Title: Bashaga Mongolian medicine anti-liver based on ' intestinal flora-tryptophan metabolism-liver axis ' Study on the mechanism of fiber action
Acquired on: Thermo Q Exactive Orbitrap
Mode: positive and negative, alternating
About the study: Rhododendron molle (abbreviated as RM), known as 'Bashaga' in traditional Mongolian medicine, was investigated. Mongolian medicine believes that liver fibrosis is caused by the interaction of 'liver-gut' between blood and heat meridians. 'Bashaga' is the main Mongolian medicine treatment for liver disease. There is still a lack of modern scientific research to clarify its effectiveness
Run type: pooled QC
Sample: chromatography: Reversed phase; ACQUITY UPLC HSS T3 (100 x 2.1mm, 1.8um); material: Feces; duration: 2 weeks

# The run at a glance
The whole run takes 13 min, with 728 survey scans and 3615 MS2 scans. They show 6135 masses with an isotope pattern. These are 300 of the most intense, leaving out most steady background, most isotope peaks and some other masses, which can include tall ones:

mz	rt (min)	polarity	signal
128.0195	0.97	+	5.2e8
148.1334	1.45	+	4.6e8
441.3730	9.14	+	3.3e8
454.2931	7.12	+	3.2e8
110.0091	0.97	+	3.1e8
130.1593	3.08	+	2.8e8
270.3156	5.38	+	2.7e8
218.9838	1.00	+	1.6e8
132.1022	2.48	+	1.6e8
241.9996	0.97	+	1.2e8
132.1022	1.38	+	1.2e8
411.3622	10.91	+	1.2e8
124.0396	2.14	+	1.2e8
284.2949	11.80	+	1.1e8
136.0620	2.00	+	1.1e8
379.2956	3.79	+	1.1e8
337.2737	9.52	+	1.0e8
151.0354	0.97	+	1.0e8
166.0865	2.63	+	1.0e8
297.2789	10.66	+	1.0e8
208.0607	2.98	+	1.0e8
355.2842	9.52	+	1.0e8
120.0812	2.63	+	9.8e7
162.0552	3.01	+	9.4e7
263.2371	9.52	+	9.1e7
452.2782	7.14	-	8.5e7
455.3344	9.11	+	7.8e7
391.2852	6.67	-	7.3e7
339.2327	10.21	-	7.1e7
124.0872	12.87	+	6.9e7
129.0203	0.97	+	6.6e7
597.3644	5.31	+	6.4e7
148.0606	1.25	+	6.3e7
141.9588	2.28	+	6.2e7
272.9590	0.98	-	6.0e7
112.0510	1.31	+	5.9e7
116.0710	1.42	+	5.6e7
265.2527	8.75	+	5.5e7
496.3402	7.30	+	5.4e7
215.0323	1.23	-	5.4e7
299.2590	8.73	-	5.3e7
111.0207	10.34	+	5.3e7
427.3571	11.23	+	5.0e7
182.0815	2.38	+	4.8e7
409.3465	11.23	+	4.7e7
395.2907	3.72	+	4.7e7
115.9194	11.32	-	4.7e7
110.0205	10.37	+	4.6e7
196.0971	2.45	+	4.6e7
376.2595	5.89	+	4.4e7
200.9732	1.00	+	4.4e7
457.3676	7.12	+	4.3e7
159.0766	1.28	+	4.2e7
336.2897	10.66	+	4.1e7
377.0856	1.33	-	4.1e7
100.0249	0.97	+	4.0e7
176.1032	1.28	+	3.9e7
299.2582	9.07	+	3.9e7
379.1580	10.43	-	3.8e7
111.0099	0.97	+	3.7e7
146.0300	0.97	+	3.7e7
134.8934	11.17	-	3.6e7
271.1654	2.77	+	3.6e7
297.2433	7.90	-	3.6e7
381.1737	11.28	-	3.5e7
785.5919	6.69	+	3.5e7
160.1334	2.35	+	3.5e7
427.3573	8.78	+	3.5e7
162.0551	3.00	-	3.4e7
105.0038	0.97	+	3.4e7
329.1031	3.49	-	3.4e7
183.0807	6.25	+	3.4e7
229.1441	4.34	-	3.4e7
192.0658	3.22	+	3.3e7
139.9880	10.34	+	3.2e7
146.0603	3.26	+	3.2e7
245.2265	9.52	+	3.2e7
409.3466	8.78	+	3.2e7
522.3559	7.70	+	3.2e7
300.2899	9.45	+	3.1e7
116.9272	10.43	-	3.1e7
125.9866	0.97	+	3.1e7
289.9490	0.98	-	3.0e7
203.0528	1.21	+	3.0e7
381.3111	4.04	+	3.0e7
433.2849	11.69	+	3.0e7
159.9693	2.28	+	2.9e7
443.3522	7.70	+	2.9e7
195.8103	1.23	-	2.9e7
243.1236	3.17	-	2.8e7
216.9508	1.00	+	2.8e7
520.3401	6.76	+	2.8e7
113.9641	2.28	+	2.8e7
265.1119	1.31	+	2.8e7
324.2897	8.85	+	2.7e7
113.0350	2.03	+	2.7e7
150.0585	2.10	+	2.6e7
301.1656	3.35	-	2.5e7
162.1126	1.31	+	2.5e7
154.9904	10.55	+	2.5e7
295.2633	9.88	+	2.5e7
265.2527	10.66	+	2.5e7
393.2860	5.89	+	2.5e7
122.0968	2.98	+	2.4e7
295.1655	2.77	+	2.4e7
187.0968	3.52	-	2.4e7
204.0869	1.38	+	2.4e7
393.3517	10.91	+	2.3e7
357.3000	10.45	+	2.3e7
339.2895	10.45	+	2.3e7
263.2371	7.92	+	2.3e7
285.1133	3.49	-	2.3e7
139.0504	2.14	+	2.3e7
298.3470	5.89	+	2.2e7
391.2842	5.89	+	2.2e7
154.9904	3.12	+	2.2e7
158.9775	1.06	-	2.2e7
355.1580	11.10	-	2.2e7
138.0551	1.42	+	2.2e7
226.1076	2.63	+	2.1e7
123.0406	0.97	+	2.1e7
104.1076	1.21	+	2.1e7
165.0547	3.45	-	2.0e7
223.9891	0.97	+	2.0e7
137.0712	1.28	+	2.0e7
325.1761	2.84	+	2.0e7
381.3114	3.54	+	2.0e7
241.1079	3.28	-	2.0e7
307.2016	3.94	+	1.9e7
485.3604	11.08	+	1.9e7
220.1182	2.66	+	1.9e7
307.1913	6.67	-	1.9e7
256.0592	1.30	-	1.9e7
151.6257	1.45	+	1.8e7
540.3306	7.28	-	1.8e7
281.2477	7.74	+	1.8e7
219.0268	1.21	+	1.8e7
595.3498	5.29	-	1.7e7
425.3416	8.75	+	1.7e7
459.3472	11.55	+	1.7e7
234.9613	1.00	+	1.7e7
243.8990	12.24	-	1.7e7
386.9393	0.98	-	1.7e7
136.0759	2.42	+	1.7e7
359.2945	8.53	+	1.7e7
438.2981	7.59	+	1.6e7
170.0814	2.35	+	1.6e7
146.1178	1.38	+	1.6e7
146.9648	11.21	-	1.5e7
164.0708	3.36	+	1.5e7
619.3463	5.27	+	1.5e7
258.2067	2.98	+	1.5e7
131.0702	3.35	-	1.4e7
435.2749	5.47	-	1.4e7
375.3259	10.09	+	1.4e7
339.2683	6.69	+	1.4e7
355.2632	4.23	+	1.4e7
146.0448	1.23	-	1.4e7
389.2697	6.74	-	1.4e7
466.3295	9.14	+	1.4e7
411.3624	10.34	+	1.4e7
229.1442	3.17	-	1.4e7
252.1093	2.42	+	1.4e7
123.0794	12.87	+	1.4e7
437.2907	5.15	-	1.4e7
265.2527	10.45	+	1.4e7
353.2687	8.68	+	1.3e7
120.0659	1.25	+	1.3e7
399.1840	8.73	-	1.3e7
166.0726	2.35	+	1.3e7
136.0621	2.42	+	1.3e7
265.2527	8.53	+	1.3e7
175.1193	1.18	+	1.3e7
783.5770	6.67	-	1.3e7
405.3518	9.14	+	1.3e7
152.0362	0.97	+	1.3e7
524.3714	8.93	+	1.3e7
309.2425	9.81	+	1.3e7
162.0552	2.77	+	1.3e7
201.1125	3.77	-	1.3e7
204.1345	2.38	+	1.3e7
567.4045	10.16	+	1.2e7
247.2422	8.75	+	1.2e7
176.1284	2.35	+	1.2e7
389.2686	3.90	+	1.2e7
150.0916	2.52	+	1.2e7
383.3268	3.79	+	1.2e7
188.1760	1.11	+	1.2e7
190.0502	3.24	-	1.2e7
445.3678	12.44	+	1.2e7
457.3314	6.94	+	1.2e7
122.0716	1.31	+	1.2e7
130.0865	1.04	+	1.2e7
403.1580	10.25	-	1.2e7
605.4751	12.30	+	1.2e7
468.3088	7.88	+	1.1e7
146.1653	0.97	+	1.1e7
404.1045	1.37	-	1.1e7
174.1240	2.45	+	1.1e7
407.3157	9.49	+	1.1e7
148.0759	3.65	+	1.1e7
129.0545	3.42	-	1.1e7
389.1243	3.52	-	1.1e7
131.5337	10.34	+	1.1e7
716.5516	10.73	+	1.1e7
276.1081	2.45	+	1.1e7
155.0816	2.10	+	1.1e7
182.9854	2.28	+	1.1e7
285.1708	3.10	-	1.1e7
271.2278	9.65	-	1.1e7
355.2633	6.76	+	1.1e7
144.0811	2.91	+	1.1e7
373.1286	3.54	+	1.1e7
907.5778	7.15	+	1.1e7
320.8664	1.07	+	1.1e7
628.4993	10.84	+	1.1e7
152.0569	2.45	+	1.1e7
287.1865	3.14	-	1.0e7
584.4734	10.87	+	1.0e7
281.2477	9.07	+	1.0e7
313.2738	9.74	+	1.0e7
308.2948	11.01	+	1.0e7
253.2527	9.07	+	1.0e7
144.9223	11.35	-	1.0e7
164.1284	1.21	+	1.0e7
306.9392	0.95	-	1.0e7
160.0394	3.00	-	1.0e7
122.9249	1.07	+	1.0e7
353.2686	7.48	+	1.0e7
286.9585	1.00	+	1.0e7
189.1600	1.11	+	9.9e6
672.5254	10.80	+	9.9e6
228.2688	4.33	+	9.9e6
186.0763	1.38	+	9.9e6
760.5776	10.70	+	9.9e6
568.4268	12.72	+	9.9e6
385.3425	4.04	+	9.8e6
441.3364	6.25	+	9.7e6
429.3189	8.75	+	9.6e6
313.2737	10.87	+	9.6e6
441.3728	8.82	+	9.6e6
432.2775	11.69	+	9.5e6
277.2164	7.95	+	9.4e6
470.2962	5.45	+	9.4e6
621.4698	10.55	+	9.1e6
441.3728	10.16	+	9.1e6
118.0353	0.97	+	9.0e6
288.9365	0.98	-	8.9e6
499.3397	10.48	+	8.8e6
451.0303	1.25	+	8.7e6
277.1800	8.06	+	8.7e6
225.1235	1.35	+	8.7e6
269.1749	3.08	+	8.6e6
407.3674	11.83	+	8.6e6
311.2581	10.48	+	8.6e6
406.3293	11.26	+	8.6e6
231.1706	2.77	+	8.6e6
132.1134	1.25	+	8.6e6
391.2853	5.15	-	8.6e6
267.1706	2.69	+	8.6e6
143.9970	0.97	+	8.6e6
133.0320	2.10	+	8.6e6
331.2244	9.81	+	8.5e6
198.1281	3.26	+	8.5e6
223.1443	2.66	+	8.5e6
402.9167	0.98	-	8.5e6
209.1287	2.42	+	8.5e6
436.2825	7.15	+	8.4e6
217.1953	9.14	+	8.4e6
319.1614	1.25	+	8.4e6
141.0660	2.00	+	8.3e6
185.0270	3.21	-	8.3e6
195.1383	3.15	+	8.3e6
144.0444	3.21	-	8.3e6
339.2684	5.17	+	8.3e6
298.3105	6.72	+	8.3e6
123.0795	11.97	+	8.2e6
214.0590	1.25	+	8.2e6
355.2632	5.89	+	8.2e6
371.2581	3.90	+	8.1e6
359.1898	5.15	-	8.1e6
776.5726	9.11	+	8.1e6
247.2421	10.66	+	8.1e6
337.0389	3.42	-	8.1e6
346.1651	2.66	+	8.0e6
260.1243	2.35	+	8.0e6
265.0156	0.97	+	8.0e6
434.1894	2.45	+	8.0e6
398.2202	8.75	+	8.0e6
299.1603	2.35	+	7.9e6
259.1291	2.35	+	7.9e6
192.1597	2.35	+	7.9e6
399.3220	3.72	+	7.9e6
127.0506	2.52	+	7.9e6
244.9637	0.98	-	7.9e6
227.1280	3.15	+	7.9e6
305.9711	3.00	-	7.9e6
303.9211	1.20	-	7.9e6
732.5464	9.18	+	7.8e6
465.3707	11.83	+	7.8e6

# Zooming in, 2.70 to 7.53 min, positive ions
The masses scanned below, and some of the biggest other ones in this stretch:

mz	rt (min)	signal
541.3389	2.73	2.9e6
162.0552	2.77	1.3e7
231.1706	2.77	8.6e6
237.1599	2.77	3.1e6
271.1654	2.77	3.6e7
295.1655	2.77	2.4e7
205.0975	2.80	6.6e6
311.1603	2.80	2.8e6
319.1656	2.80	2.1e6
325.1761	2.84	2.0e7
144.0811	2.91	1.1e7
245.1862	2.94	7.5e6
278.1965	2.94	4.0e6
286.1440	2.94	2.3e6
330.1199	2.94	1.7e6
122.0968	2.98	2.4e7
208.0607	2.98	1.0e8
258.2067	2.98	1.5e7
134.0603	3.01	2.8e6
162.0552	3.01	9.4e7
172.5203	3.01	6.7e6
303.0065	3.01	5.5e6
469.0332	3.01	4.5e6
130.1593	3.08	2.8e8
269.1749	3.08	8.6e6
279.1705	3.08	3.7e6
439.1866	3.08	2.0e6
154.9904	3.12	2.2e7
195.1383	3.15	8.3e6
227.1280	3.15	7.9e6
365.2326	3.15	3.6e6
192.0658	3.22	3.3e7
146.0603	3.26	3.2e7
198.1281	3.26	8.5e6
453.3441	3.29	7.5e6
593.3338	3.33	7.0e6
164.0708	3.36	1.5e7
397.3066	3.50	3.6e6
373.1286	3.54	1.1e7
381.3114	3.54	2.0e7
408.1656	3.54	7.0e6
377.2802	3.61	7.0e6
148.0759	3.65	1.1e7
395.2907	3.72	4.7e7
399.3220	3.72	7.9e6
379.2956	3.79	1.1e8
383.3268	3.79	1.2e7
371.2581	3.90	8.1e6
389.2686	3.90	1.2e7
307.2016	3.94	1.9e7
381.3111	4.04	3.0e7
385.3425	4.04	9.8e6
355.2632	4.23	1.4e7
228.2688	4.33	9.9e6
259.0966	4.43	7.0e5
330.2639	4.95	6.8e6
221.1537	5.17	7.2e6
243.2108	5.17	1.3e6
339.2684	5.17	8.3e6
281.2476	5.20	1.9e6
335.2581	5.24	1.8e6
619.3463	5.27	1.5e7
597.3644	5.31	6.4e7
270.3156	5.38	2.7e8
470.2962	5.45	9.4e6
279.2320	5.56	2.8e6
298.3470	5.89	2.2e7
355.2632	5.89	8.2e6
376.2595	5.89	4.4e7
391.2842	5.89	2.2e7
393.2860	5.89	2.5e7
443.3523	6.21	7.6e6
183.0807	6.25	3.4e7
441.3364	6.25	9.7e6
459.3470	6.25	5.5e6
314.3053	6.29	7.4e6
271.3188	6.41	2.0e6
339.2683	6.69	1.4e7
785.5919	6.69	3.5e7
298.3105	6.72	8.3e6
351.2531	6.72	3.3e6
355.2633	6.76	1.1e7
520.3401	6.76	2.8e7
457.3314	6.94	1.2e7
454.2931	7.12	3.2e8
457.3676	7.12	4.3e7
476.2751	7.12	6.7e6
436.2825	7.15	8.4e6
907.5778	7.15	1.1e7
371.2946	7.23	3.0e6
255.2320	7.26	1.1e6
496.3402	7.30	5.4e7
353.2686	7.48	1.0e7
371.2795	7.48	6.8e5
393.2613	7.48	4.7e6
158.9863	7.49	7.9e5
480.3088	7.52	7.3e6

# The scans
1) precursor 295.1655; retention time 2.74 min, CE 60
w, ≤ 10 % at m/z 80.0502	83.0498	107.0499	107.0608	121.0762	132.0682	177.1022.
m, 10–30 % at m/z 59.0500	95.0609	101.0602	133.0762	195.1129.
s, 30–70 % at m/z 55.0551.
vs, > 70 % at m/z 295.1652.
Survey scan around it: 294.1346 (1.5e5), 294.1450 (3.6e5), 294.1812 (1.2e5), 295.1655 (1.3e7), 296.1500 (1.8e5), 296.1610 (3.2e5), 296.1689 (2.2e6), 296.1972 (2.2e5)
Tentatively H-Tyr-Leu-OH, CC(C)CC(NC(=O)C(N)Cc1ccc(O)cc1)C(=O)O or a related isomer (C15H22N2O4, [M+H]+). This spectrum alone may not be enough to confirm it. Confidence 0.63.
Peak formulas, by exact mass:
- 295.1652 C15H23N2O4+ precursor
- 195.1129 C10H15N2O2+ loss of C5H8O2
- 177.1022 C10H13N2O+ loss of C5H10O3
- 133.0762 C8H9N2+ loss of C7H14O4
- 121.0762 C7H9N2+ loss of C8H14O4
- 107.0608 C6H7N2+ loss of C9H16O4
- 107.0499 C7H7O+ loss of C8H16N2O3
- 101.0602 C5H9O2+ loss of C10H14N2O2
- 95.0609 C5H7N2+
- 83.0498 C5H7O+
- 80.0502 C5H6N+
- 59.0500 C3H7O+
- 55.0551 C4H7+

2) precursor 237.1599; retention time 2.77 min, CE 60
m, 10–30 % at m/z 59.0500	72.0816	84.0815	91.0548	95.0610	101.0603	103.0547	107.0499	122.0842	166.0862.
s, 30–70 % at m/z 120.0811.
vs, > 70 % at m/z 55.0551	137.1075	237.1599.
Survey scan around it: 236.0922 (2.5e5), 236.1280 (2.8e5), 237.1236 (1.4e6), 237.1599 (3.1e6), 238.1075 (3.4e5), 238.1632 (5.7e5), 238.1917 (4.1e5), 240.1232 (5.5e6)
Ion formula probably C13H21N2O2+. Confidence 0.69.
Peak formulas, by exact mass:
- 237.1599 C13H21N2O2+ precursor
- 166.0862 C9H12NO2+ loss of C4H9N
- 137.1075 C8H13N2+ loss of C5H8O2
- 120.0811 C8H10N+ loss of C5H11NO2
- 107.0499 C7H7O+ loss of C6H14N2O
- 103.0547 C8H7+ loss of C5H14N2O2
- 101.0603 C5H9O2+ loss of C8H12N2
- 95.0610 C5H7N2+ loss of C8H14O2
- 91.0548 C7H7+ loss of C6H14N2O2
- 84.0815 C5H10N+ loss of C8H11NO2
- 72.0816 C4H10N+ loss of C9H11NO2
- 59.0500 C3H7O+ loss of C10H14N2O
- 55.0551 C4H7+ loss of C9H14N2O2

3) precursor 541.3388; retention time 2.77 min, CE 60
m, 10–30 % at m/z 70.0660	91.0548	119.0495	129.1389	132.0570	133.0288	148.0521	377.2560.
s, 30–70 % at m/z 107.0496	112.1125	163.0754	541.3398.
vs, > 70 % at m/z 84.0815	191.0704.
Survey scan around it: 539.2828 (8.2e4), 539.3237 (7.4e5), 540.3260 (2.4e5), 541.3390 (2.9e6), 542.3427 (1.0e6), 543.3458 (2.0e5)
C30H45N4O5+; most likely C30H44N4O5 as [M+H]+. No structure assigned. Confidence 0.80. Likely class: Cinnamic acids and derivatives.
Peak formulas, by exact mass:
- 541.3398 C30H45N4O5+ precursor
- 377.2560 C20H33N4O3+ loss of C10H12O2
- 191.0704 C11H11O3+
- 163.0754 C10H11O2+
- 148.0521 C7H6N3O+
- 133.0288 C8H5O2+
- 132.0570 C7H6N3+
- 129.1389 C7H17N2+
- 119.0495 C8H7O+
- 112.1125 C7H14N+
- 107.0496 C7H7O+
- 91.0548 C7H7+
- 84.0815 C5H10N+
- 70.0660 C4H8N+
Structure candidates for C30H44N4O5 [M+H]+, most likely first:
- COc1ccc(C=CC(=O)N(CCCN)CCCCN(CCCN)C(=O)CCc2ccc(O)cc2)cc1OC (in silico) (12%)
- COc1ccc(C=CC(=O)N(CCCN)CCCCNCCCNC(=O)CCc2ccc(O)cc2)cc1OC (in silico) (5%)
- other (83%)

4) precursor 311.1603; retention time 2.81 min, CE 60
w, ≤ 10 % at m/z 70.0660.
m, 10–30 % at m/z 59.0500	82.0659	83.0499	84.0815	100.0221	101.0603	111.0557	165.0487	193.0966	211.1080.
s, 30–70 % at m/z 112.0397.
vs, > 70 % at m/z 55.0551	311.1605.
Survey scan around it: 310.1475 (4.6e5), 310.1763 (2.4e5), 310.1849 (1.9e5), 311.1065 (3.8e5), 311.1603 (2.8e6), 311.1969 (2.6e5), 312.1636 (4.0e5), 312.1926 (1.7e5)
C15H23N2O5+; most likely C15H22N2O5 as [M+H]+. No structure assigned. Confidence 0.78.
Peak formulas, by exact mass:
- 311.1605 C15H23N2O5+ precursor
- 211.1080 C10H15N2O3+ loss of C5H8O2
- 112.0397 C5H6NO2+ loss of C10H17NO3
- 111.0557 C5H7N2O+
- 101.0603 C5H9O2+
- 84.0815 C5H10N+
- 83.0499 C5H7O+
- 82.0659 C5H8N+
- 70.0660 C4H8N+
- 59.0500 C3H7O+
- 55.0551 C4H7+
Structure candidates for C15H22N2O5 [M+H]+, most likely first:
- 5-[[3-(4-carboxybutoxy)-2-pyridinyl]amino]pentanoic acid, O=C(O)CCCCNc1ncccc1OCCCCC(=O)O (33%)
- O=C(O)CCCCN(CCCCC(=O)O)c1ncccc1O (in silico) (4%)
- other (63%)

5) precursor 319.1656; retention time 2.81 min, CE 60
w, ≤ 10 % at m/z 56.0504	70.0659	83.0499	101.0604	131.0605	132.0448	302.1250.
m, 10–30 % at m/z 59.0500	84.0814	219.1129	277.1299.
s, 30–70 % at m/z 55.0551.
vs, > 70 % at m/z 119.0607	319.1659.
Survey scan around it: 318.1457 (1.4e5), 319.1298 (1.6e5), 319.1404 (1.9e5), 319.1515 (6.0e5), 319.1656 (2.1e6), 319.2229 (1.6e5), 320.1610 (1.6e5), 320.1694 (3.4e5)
Fragments with one fitting formula: 119.0607 C7H7N2+, 101.0604 C5H9O2+, 84.0814 C5H10N+, 83.0499 C5H7O+, 70.0659 C4H8N+.

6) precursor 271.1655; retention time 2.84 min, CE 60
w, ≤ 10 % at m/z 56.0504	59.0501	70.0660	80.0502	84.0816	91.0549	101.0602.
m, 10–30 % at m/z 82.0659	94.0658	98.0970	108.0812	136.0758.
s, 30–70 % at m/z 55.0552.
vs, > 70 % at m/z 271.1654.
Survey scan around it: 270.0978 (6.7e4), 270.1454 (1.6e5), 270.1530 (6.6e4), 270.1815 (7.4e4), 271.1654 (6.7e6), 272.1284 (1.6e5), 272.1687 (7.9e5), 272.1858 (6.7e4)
Ion formula probably C13H23N2O4+. Confidence 0.55.
Peak formulas, by exact mass:
- 271.1654 C13H23N2O4+ precursor
- 136.0758 C8H10NO+ loss of C5H13NO3
- 108.0812 C7H10N+ loss of C6H13NO4
- 101.0602 C5H9O2+ loss of C8H14N2O2
- 98.0970 C6H12N+ loss of C7H11NO4
- 94.0658 C6H8N+ loss of C7H15NO4
- 91.0549 C7H7+ loss of C6H16N2O4
- 84.0816 C5H10N+ loss of C8H13NO4
- 82.0659 C5H8N+ loss of C8H15NO4
- 80.0502 C5H6N+ loss of C8H17NO4
- 70.0660 C4H8N+
- 59.0501 C3H7O+
- 56.0504 C3H6N+
- 55.0552 C4H7+
Structure candidates for C13H22N2O4 [M+H]+, most likely first:
- O=C(O)CCCCN=CCC=NCCCCC(=O)O (in silico) (20%)
- other (80%)

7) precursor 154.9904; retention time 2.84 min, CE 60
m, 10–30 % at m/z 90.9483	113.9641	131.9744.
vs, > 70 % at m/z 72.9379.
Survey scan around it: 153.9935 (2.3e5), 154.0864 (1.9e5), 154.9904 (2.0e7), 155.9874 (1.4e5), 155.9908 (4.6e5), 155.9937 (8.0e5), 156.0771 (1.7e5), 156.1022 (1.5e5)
Likely inorganic or metal-containing ion. Confidence 0.80.

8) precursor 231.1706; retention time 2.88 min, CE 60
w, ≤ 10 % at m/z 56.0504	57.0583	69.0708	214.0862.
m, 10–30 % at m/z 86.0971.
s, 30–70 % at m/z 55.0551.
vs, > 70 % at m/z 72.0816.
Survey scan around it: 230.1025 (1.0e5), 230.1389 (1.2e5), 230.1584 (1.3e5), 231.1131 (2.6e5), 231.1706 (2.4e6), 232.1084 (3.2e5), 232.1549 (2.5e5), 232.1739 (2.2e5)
Tentatively Valylleucine, CC(C)CC(NC(=O)C(N)C(C)C)C(=O)O or a related isomer (C11H22N2O3, [M+H]+). Confidence 0.59. Likely class: Carboxylic acids and derivatives.
Peak formulas, by exact mass:
- 86.0971 C5H12N+ loss of C6H11NO3
- 72.0816 C4H10N+ loss of C7H13NO3
- 55.0551 C4H7+ loss of C7H16N2O3

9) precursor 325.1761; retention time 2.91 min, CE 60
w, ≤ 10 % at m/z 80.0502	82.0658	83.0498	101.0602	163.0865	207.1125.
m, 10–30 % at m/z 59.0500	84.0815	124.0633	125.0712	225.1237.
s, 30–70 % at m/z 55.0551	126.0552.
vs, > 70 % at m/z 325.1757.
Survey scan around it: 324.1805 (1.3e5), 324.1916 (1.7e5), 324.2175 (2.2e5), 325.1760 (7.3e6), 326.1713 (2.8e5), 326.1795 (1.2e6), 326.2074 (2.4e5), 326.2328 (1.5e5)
Fragments with one fitting formula: 126.0552 C6H8NO2+, 125.0712 C6H9N2O+, 101.0602 C5H9O2+, 84.0815 C5H10N+, 83.0498 C5H7O+, 82.0658 C5H8N+, 80.0502 C5H6N+.

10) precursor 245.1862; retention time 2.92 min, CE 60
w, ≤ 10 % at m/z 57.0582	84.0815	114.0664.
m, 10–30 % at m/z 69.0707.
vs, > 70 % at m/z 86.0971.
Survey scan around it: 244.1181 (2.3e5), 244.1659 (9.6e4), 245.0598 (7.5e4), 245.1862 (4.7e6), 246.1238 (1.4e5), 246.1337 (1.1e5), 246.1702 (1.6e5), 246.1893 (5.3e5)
Tentatively H-Leu-Ile-OH, CCC(C)C(NC(=O)C(N)CC(C)C)C(=O)O or a related isomer (C12H24N2O3, [M+H]+). Confidence 0.57. Likely class: Carboxylic acids and derivatives.
Peak formulas, by exact mass:
- 86.0971 C5H12N+ loss of C7H13NO3
- 69.0707 C5H9+ loss of C7H16N2O3

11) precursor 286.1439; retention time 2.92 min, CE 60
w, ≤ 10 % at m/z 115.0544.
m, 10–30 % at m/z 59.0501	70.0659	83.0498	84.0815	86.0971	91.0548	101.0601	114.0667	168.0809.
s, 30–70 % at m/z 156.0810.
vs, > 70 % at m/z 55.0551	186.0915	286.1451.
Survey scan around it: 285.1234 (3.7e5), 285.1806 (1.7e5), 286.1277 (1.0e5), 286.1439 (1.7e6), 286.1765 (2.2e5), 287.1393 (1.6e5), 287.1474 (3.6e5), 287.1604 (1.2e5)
Ion formula probably C17H20NO3+. This spectrum alone may not be enough to confirm it. Confidence 0.72.
Peak formulas, by exact mass:
- 286.1451 C17H20NO3+ precursor
- 186.0915 C12H12NO+ loss of C5H8O2
- 168.0809 C12H10N+ loss of C5H10O3
- 156.0810 C11H10N+ loss of C6H10O3
- 115.0544 C9H7+ loss of C8H13NO3
- 101.0601 C5H9O2+ loss of C12H11NO
- 91.0548 C7H7+ loss of C10H13NO3
- 86.0971 C5H12N+
- 84.0815 C5H10N+
- 83.0498 C5H7O+
- 70.0659 C4H8N+
- 59.0501 C3H7O+
- 55.0551 C4H7+

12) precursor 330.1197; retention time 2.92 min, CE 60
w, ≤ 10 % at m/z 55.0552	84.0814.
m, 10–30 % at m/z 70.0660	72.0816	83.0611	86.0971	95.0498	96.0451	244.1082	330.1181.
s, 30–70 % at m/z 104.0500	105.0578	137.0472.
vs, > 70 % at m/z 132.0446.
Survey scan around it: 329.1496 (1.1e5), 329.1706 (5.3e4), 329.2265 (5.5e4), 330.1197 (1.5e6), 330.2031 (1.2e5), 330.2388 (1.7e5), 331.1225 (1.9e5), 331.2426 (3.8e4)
Ion formula probably C15H16N5O4+. Confidence 0.65.
Peak formulas, by exact mass:
- 330.1181 C15H16N5O4+ precursor
- 137.0472 C5H5N4O+ loss of C10H11NO3
- 132.0446 C8H6NO+ loss of C7H10N4O3
- 105.0578 C7H7N+•
- 104.0500 C7H6N+
- 96.0451 C5H6NO+
- 95.0498 C6H7O+
- 84.0814 C5H10N+
- 83.0611 C4H7N2+
- 72.0816 C4H10N+
- 70.0660 C4H8N+
- 55.0552 C4H7+

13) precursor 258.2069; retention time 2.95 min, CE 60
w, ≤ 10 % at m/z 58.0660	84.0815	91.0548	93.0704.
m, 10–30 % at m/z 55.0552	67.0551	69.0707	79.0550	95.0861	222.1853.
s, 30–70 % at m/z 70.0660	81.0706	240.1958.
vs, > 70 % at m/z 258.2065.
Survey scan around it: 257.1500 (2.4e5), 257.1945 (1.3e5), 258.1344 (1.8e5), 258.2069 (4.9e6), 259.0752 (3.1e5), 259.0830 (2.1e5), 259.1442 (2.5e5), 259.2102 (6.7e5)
C14H28NO3+; most likely C14H27NO3 as [M+H]+. No structure assigned. Confidence 0.96.
Peak formulas, by exact mass:
- 258.2065 C14H28NO3+ precursor
- 95.0861 C7H11+ loss of C7H17NO3
- 93.0704 C7H9+
- 91.0548 C7H7+
- 84.0815 C5H10N+ loss of C9H18O3
- 81.0706 C6H9+ loss of C8H19NO3
- 79.0550 C6H7+
- 70.0660 C4H8N+ loss of C10H20O3
- 69.0707 C5H9+ loss of C9H19NO3
- 67.0551 C5H7+ loss of C9H21NO3
- 58.0660 C3H8N+
- 55.0552 C4H7+
Structure candidates for C14H27NO3 [M+H]+, most likely first:
- CC1NC(CCCCCCCC(=O)O)CCC1O (46%)
- other (54%)

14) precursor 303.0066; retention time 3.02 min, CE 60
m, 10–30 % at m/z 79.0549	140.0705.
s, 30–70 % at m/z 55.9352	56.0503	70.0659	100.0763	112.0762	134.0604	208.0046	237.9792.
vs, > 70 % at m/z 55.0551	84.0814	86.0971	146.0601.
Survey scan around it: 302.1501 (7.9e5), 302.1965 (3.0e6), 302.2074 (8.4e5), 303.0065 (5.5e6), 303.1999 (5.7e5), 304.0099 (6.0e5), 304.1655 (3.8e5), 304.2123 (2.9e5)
Fragments with one fitting formula: 100.0763 C5H10NO+, 86.0971 C5H12N+, 84.0814 C5H10N+, 79.0549 C6H7+, 70.0659 C4H8N+.

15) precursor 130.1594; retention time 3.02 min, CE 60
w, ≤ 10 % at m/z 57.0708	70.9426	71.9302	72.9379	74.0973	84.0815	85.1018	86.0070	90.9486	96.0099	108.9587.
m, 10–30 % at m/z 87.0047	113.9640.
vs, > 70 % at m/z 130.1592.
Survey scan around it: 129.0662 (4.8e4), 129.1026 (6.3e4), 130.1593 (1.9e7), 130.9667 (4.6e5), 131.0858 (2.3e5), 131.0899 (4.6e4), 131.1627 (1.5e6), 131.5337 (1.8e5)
The ion is C8H20N+. This scan alone may not settle the call.

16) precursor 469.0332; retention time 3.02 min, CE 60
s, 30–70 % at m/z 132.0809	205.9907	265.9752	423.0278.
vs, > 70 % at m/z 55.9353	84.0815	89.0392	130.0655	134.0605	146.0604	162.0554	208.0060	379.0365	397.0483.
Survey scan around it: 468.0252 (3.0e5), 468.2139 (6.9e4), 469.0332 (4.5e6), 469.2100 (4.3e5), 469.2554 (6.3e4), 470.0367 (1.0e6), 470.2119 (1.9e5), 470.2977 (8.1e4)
Fragments with one fitting formula: 146.0604 C9H8NO+, 130.0655 C9H8N+, 89.0392 C7H5+, 84.0815 C5H10N+.

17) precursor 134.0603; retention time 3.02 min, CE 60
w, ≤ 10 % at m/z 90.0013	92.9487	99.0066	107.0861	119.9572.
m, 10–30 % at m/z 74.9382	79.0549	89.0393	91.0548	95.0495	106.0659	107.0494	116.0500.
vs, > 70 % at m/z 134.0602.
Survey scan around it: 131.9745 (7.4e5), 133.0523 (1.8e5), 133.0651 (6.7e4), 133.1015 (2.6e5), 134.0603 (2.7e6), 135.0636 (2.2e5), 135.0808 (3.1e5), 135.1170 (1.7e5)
The ion is C8H8NO+. Confidence 0.93.
Peak formulas, by exact mass:
- 134.0602 C8H8NO+ precursor
- 116.0500 C8H6N+ loss of H2O
- 107.0494 C7H7O+ loss of HCN
- 106.0659 C7H8N+ loss of CO
- 95.0495 C6H7O+ loss of C2HN
- 91.0548 C7H7+ loss of HNCO
- 89.0393 C7H5+ loss of CH3NO
- 79.0549 C6H7+ loss of C2HNO
Structure candidates, most likely first:
- 1,2,3,6-Tetrahydrophthalimide, O=C1NC(=O)C2CC=CCC12 as [M+H-H2O]+ (6%)
- Mandelonitrile, N#CC(O)c1ccccc1 as [M+H]+ (6%)
- other (88%)

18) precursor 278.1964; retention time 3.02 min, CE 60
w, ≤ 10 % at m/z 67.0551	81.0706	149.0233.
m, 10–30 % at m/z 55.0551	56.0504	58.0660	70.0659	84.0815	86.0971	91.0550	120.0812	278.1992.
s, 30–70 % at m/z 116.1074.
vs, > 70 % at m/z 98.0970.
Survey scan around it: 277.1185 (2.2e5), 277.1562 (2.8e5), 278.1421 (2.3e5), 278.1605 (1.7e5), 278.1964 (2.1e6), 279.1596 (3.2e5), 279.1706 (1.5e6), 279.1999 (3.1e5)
C13H28NO5+; most likely C13H27NO5 as [M+H]+. No structure assigned. Confidence 0.88.
Peak formulas, by exact mass:
- 278.1992 C13H28NO5+ precursor
- 120.0812 C8H10N+
- 116.1074 C6H14NO+ loss of C7H14O4
- 98.0970 C6H12N+ loss of C7H16O5
- 91.0550 C7H7+
- 86.0971 C5H12N+ loss of C8H16O5
- 84.0815 C5H10N+ loss of C8H18O5
- 81.0706 C6H9+
- 70.0659 C4H8N+
- 67.0551 C5H7+
- 58.0660 C3H8N+
- 56.0504 C3H6N+
- 55.0551 C4H7+

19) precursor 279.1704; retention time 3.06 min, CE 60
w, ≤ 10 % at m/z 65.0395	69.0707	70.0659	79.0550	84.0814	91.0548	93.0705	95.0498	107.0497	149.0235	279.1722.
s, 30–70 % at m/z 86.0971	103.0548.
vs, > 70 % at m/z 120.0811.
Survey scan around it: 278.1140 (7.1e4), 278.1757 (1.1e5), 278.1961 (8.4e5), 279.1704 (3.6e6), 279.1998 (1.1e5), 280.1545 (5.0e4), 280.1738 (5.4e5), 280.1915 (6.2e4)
Tentatively 2-[[(2S)-2-amino-3-phenylpropanoyl]amino]hexanoic acid, CCCCC(NC(=O)C(N)Cc1ccccc1)C(=O)O or a related isomer (C15H22N2O3, [M+H]+). Confidence 0.52. Likely class: Carboxylic acids and derivatives.
Peak formulas, by exact mass:
- 279.1722 C15H23N2O3+ precursor
- 149.0235 C8H5O3+ loss of C7H18N2
- 120.0811 C8H10N+ loss of C7H13NO3
- 103.0548 C8H7+ loss of C7H16N2O3
- 95.0498 C6H7O+ loss of C9H16N2O2
- 93.0705 C7H9+ loss of C8H14N2O3
- 91.0548 C7H7+ loss of C8H16N2O3
- 86.0971 C5H12N+ loss of C10H11NO3

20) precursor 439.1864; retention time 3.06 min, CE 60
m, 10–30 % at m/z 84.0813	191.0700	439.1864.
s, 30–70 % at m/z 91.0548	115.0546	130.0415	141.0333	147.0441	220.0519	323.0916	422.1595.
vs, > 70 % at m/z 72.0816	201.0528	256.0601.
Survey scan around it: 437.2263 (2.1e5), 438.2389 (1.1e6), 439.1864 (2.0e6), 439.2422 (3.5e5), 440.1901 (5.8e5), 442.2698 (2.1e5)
Ion formula probably C24H27N2O6+. Confidence 0.65.
Peak formulas, by exact mass:
- 439.1864 C24H27N2O6+ precursor
- 147.0441 C9H7O2+
- 130.0415 C9H6O+•
- 115.0546 C9H7+
- 91.0548 C7H7+
- 84.0813 C5H10N+
- 72.0816 C4H10N+

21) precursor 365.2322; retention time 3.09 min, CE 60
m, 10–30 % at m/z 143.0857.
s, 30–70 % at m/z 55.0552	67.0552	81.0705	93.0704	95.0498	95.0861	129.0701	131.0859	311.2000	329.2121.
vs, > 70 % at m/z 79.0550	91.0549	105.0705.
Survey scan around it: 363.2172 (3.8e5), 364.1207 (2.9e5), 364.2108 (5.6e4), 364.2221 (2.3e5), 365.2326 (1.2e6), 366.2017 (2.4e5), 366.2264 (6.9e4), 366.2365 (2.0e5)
Precursor loses 2 H2O to 329.2121. Fragments with one fitting formula: 131.0859 C10H11+, 129.0701 C10H9+, 105.0705 C8H9+, 95.0861 C7H11+, 95.0498 C6H7O+, 93.0704 C7H9+, 91.0549 C7H7+, 81.0705 C6H9+, 79.0550 C6H7+.

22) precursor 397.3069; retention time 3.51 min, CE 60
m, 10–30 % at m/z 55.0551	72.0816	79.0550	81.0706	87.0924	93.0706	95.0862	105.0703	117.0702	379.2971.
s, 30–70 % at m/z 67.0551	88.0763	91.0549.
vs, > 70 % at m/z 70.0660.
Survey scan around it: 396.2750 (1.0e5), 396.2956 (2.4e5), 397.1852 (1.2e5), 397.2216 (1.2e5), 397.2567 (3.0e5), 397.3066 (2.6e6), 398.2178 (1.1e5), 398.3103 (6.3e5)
Ion formula probably C22H41N2O4+. Confidence 0.69.
Peak formulas, by exact mass:
- 379.2971 C22H39N2O3+ loss of H2O
- 117.0702 C9H9+
- 105.0703 C8H9+
- 95.0862 C7H11+
- 93.0706 C7H9+
- 91.0549 C7H7+
- 88.0763 C4H10NO+
- 87.0924 C4H11N2+
- 81.0706 C6H9+
- 79.0550 C6H7+
- 72.0816 C4H10N+
- 70.0660 C4H8N+
- 67.0551 C5H7+
- 55.0551 C4H7+

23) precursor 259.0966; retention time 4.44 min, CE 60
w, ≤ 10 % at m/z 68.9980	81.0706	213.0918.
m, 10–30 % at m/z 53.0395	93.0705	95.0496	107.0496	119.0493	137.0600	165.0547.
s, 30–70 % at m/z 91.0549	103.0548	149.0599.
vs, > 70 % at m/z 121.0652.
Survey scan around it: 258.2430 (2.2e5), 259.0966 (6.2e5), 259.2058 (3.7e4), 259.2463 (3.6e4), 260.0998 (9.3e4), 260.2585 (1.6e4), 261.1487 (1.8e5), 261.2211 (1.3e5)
Ion formula probably C15H15O4+. This spectrum alone may not be enough to confirm it. Confidence 0.77.
Peak formulas, by exact mass:
- 213.0918 C14H13O2+ loss of CH2O2
- 165.0547 C9H9O3+ loss of C6H6O
- 149.0599 C9H9O2+ loss of C6H6O2
- 137.0600 C8H9O2+ loss of C7H6O2
- 121.0652 C8H9O+ loss of C7H6O3
- 119.0493 C8H7O+ loss of C7H8O3
- 107.0496 C7H7O+ loss of C8H8O3
- 103.0548 C8H7+ loss of C7H8O4
- 95.0496 C6H7O+ loss of C9H8O3
- 93.0705 C7H9+ loss of C8H6O4
- 91.0549 C7H7+ loss of C8H8O4
- 81.0706 C6H9+ loss of C9H6O4
- 68.9980 C3HO2+ loss of C12H14O2
- 53.0395 C4H5+

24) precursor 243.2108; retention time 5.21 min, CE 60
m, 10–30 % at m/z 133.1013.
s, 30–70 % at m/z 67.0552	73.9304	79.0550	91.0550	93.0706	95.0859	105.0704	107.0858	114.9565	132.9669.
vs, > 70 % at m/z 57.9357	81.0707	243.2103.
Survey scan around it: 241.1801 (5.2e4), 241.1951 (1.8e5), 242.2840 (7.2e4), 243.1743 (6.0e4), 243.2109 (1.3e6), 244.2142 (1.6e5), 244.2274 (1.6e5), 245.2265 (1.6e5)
Fragments with one fitting formula: 107.0858 C8H11+, 105.0704 C8H9+, 95.0859 C7H11+, 93.0706 C7H9+, 91.0550 C7H7+, 81.0707 C6H9+, 79.0550 C6H7+.

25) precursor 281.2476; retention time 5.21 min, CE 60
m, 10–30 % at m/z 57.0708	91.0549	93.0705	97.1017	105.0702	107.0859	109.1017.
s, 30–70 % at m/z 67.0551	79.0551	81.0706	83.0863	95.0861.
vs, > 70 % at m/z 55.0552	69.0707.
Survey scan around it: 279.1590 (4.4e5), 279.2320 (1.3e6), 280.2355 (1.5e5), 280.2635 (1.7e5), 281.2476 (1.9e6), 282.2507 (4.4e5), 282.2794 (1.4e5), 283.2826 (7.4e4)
The ion is C18H33O2+. Confidence 1.00.
Peak formulas, by exact mass:
- 109.1017 C8H13+ loss of C10H20O2
- 107.0859 C8H11+ loss of C10H22O2
- 105.0702 C8H9+
- 97.1017 C7H13+ loss of C11H20O2
- 95.0861 C7H11+ loss of C11H22O2
- 93.0705 C7H9+ loss of C11H24O2
- 91.0549 C7H7+
- 83.0863 C6H11+ loss of C12H22O2
- 81.0706 C6H9+
- 79.0551 C6H7+
- 69.0707 C5H9+
- 67.0551 C5H7+
- 57.0708 C4H9+
- 55.0552 C4H7+

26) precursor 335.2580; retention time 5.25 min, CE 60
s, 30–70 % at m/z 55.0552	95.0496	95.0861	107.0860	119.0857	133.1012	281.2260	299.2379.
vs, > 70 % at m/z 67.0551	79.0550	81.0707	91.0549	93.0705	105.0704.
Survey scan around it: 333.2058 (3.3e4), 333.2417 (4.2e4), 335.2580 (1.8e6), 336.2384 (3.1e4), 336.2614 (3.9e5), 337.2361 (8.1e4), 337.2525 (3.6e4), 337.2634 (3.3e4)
A weak lead: MG 18:3, C21H36O4, [M+H-H2O]+. Confidence 0.66.
Peak formulas, by exact mass:
- 299.2379 C21H31O+ loss of 2 H2O
- 133.1012 C10H13+
- 119.0857 C9H11+
- 107.0860 C8H11+
- 105.0704 C8H9+
- 95.0861 C7H11+
- 95.0496 C6H7O+
- 93.0705 C7H9+
- 91.0549 C7H7+
- 81.0707 C6H9+
- 79.0550 C6H7+
- 67.0551 C5H7+
- 55.0552 C4H7+

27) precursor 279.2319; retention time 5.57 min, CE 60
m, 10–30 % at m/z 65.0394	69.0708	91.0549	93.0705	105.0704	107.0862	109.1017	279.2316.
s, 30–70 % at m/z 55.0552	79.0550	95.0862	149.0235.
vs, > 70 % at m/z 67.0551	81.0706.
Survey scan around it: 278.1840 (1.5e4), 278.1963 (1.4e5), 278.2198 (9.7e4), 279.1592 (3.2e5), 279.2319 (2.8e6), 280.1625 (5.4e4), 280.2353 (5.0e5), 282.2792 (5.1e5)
A weak lead: FA 18:2;O, C18H32O3, [M+H-H2O]+. Confidence 0.55.
Peak formulas, by exact mass:
- 279.2316 C18H31O2+ precursor
- 109.1017 C8H13+ loss of C10H18O2
- 107.0862 C8H11+ loss of C10H20O2
- 105.0704 C8H9+ loss of C10H22O2
- 95.0862 C7H11+ loss of C11H20O2
- 93.0705 C7H9+ loss of C11H22O2
- 91.0549 C7H7+ loss of C11H24O2
- 81.0706 C6H9+ loss of C12H22O2
- 79.0550 C6H7+
- 69.0708 C5H9+
- 67.0551 C5H7+
- 65.0394 C5H5+
- 55.0552 C4H7+

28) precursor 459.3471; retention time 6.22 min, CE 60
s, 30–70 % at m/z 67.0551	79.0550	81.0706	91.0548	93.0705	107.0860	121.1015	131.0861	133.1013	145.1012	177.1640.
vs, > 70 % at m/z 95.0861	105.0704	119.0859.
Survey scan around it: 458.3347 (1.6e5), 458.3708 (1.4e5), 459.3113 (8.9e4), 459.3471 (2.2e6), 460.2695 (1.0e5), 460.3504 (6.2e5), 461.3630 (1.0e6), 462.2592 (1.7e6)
C29H47O4+; most likely C29H46O4 as [M+H]+. No structure assigned. Confidence 0.89. Likely class: Prenol lipids.
Peak formulas, by exact mass:
- 177.1640 C13H21+
- 145.1012 C11H13+
- 133.1013 C10H13+
- 131.0861 C10H11+
- 121.1015 C9H13+
- 119.0859 C9H11+
- 107.0860 C8H11+
- 105.0704 C8H9+
- 95.0861 C7H11+
- 93.0705 C7H9+
- 91.0548 C7H7+
- 81.0706 C6H9+
- 79.0550 C6H7+
- 67.0551 C5H7+

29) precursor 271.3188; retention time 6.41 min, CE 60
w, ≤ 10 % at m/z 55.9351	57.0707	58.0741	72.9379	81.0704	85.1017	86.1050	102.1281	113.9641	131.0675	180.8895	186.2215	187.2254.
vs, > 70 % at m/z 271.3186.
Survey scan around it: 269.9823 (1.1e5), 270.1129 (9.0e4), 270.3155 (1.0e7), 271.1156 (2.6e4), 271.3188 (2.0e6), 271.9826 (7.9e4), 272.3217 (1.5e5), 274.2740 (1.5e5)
The ion is C18H40N+. What was isolated is the M+1 isotope of that ion.

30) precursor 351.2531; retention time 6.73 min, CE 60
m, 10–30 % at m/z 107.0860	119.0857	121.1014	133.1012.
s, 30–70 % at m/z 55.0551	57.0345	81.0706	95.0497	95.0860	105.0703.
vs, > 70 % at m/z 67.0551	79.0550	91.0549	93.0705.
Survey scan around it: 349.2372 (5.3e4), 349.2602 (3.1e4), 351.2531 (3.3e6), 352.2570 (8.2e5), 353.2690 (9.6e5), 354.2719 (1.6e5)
C21H35O4+; most likely C21H34O4 as [M+H]+. No structure assigned. Confidence 0.83. Likely class: Fatty Acyls.
Peak formulas, by exact mass:
- 133.1012 C10H13+
- 121.1014 C9H13+
- 119.0857 C9H11+
- 107.0860 C8H11+
- 105.0703 C8H9+
- 95.0860 C7H11+
- 95.0497 C6H7O+
- 93.0705 C7H9+
- 91.0549 C7H7+
- 81.0706 C6H9+
- 79.0550 C6H7+
- 67.0551 C5H7+
- 57.0345 C3H5O+
- 55.0551 C4H7+

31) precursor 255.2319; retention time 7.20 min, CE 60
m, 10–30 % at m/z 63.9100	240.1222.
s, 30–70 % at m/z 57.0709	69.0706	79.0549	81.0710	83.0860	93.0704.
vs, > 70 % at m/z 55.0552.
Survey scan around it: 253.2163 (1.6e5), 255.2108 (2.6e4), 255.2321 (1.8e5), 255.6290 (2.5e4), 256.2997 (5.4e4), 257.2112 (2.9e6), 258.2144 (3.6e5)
C16H31O2+; most likely C16H30O2 as [M+H]+. No structure assigned. Confidence 0.76. Likely class: Fatty Acyls.
Peak formulas, by exact mass:
- 93.0704 C7H9+
- 83.0860 C6H11+ loss of C10H20O2
- 81.0710 C6H9+ loss of C10H22O2
- 79.0549 C6H7+
- 69.0706 C5H9+ loss of C11H22O2
- 57.0709 C4H9+ loss of C12H22O2
- 55.0552 C4H7+

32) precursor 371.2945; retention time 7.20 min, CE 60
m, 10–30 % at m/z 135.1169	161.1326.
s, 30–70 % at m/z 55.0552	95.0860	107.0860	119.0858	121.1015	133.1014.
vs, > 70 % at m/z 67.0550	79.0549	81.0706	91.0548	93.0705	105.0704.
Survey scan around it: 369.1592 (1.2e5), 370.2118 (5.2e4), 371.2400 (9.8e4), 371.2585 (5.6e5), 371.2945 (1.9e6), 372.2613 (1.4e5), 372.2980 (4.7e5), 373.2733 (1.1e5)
The ion is C25H39O2+. Confidence 0.98. Likely class: Steroids and steroid derivatives. This scan alone may not settle the call.
Peak formulas, by exact mass:
- 161.1326 C12H17+
- 135.1169 C10H15+
- 133.1014 C10H13+
- 121.1015 C9H13+
- 119.0858 C9H11+
- 107.0860 C8H11+
- 105.0704 C8H9+
- 95.0860 C7H11+
- 93.0705 C7H9+
- 91.0548 C7H7+
- 81.0706 C6H9+
- 79.0549 C6H7+
- 67.0550 C5H7+
- 55.0552 C4H7+

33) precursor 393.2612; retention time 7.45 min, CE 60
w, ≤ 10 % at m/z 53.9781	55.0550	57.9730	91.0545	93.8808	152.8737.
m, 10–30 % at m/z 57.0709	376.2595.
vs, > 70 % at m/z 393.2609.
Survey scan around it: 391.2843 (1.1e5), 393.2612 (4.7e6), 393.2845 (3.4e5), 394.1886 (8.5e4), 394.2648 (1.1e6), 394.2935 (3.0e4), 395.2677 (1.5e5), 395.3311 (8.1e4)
A weak lead: MG 18:2;O, C21H38O5, [M+Na]+. Another ion of the same compound would help confirm this. Confidence 0.55.
Peak formulas, by exact mass:
- 393.2609 C21H38NaO5+ precursor
- 91.0545 C7H7+
- 57.0709 C4H9+
- 55.0550 C4H7+

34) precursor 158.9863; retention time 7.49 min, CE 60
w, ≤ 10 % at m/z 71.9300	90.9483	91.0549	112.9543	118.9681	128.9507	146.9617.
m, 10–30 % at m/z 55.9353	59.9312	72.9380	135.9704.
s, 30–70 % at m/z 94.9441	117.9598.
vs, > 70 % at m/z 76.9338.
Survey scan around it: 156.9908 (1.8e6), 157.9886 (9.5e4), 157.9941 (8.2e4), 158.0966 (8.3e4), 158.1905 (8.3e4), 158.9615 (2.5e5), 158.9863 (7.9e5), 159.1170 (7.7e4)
Likely inorganic or metal-containing ion. Confidence 0.80.

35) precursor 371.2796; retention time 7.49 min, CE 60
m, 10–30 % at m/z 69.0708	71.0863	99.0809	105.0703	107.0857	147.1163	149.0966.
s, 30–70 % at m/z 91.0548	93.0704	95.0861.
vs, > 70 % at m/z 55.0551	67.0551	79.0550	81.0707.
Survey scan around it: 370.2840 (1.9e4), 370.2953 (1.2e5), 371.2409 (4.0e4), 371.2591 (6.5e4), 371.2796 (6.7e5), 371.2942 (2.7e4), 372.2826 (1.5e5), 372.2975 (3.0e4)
Comes out with scan 33, and together they fit one molecule, C21H38O5, as [M+Na]+ there and [M+H]+ here. A weak lead: MG 18:2;O, C21H38O5, [M+H]+. Confidence 0.58.
Peak formulas, by exact mass:
- 149.0966 C10H13O+
- 107.0857 C8H11+
- 105.0703 C8H9+
- 99.0809 C6H11O+
- 95.0861 C7H11+
- 93.0704 C7H9+
- 91.0548 C7H7+
- 81.0707 C6H9+
- 79.0550 C6H7+
- 71.0863 C5H11+
- 69.0708 C5H9+
- 67.0551 C5H7+
- 55.0551 C4H7+

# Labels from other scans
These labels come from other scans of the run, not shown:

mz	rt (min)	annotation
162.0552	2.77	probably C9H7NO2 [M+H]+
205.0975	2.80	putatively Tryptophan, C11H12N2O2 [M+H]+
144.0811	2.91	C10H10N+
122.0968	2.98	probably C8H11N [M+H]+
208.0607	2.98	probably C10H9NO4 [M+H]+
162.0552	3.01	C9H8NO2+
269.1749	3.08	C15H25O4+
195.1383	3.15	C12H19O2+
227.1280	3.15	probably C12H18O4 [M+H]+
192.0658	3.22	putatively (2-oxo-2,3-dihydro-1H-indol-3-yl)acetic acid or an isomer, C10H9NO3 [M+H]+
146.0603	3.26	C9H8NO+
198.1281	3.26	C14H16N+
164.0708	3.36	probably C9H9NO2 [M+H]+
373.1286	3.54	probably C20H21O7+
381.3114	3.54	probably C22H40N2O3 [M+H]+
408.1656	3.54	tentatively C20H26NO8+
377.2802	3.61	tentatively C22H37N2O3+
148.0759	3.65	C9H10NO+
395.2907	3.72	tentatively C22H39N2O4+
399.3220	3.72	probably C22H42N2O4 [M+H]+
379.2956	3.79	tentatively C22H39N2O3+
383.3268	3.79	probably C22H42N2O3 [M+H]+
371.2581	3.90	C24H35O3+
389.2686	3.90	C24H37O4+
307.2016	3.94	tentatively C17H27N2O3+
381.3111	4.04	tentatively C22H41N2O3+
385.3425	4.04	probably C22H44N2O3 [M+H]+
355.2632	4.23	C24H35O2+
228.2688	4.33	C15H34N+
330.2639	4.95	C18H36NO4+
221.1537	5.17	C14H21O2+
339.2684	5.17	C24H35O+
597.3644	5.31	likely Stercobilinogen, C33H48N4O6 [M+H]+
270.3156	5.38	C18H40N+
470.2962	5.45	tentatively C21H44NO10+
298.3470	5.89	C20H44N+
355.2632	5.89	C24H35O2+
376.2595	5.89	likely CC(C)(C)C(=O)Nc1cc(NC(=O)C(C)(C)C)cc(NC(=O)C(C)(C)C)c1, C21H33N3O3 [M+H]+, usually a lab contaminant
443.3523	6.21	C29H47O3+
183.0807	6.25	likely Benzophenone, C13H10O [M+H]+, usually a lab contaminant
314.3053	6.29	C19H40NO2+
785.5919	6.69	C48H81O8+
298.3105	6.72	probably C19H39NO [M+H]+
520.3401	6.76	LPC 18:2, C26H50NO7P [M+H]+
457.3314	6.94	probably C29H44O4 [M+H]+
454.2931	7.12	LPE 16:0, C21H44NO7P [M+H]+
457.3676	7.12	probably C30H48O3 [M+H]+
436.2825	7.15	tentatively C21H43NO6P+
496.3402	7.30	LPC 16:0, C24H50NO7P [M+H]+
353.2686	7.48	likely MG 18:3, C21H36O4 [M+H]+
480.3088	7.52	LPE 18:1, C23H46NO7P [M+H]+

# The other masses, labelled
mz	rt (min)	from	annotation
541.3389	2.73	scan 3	probably C30H44N4O5 [M+H]+
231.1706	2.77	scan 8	tentatively Valylleucine or an isomer, C11H22N2O3 [M+H]+
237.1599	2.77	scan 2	tentatively C13H21N2O2+
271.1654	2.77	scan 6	tentatively C13H23N2O4+
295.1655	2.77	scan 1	tentatively H-Tyr-Leu-OH or an isomer, C15H22N2O4 [M+H]+
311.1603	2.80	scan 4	probably C15H22N2O5 [M+H]+
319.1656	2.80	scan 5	no label
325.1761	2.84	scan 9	no label
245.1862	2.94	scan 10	tentatively H-Leu-Ile-OH or an isomer, C12H24N2O3 [M+H]+
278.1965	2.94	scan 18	probably C13H27NO5 [M+H]+
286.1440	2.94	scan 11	tentatively C17H20NO3+
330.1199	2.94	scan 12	tentatively C15H16N5O4+
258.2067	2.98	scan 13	probably C14H27NO3 [M+H]+
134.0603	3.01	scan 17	C8H8NO+
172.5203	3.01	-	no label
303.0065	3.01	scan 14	no label
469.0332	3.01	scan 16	no label
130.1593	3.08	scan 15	probably C8H20N+
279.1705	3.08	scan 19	tentatively 2-[[(2S)-2-amino-3-phenylpropanoyl]amino]hexanoic acid or an isomer, C15H22N2O3 [M+H]+
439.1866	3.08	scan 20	tentatively C24H27N2O6+
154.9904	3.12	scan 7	probably an inorganic or metal-containing ion
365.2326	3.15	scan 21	no label
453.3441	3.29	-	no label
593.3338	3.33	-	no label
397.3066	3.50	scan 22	tentatively C22H41N2O4+
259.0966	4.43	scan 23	tentatively C15H15O4+
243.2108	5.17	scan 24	no label
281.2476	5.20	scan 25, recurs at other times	C18H33O2+ (perhaps background, or a peak's tail)
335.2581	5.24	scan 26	tentatively MG 18:3, C21H36O4 [M+H-H2O]+
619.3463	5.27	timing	probably [M+Na]+ of the molecule that gives 597.3644 (likely Stercobilinogen)
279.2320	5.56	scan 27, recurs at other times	tentatively FA 18:2;O, C18H32O3 [M+H-H2O]+ (perhaps background, or a peak's tail)
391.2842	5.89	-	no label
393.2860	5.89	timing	probably [M+NH4]+ of the molecule that gives 376.2595 (C21H33N3O3), usually a lab contaminant
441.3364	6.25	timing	probably [M+H-H2O]+ of the molecule that gives 459.3470 (C29H46O4)
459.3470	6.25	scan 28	probably C29H46O4 [M+H]+
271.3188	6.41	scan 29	perhaps an isotope peak of C18H40N+
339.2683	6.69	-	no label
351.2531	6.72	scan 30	probably C21H34O4 [M+H]+
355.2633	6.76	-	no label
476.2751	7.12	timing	probably [M+Na]+ of the molecule that gives 454.2931 (LPE 16:0)
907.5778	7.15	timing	probably [2M+H]+ of the molecule that gives 454.2931 (LPE 16:0)
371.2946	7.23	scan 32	probably C25H39O2+
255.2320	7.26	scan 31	probably C16H30O2 [M+H]+
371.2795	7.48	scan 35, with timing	probably [M+H]+ of the molecule that gives 393.2613 (tentatively MG 18:2;O)
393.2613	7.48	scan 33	tentatively MG 18:2;O, C21H38O5 [M+Na]+
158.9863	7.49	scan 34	probably an inorganic or metal-containing ion

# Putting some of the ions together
- At 5.31 min, 2 masses probably come from one molecule, likely Stercobilinogen (C33H48N4O6): 597.3644 [M+H]+ and 619.3463 [M+Na]+.
- At 5.89 min, 2 masses probably come from one molecule, likely CC(C)(C)C(=O)Nc1cc(NC(=O)C(C)(C)C)cc(NC(=O)C(C)(C)C)c1 (C21H33N3O3), usually a lab contaminant: 376.2595 [M+H]+ and 393.2860 [M+NH4]+.
- At 6.25 min, 2 masses probably come from one molecule, C29H46O4: 459.3470 [M+H]+ and 441.3364 [M+H-H2O]+.
- At 7.12 min, 3 masses probably come from one molecule, LPE 16:0 (C21H44NO7P): 454.2931 [M+H]+, 476.2751 [M+Na]+ and 907.5778 [2M+H]+.
- At 7.48 min, 2 masses probably come from one molecule, tentatively MG 18:2;O (C21H38O5): 393.2613 [M+Na]+ and 371.2795 [M+H]+.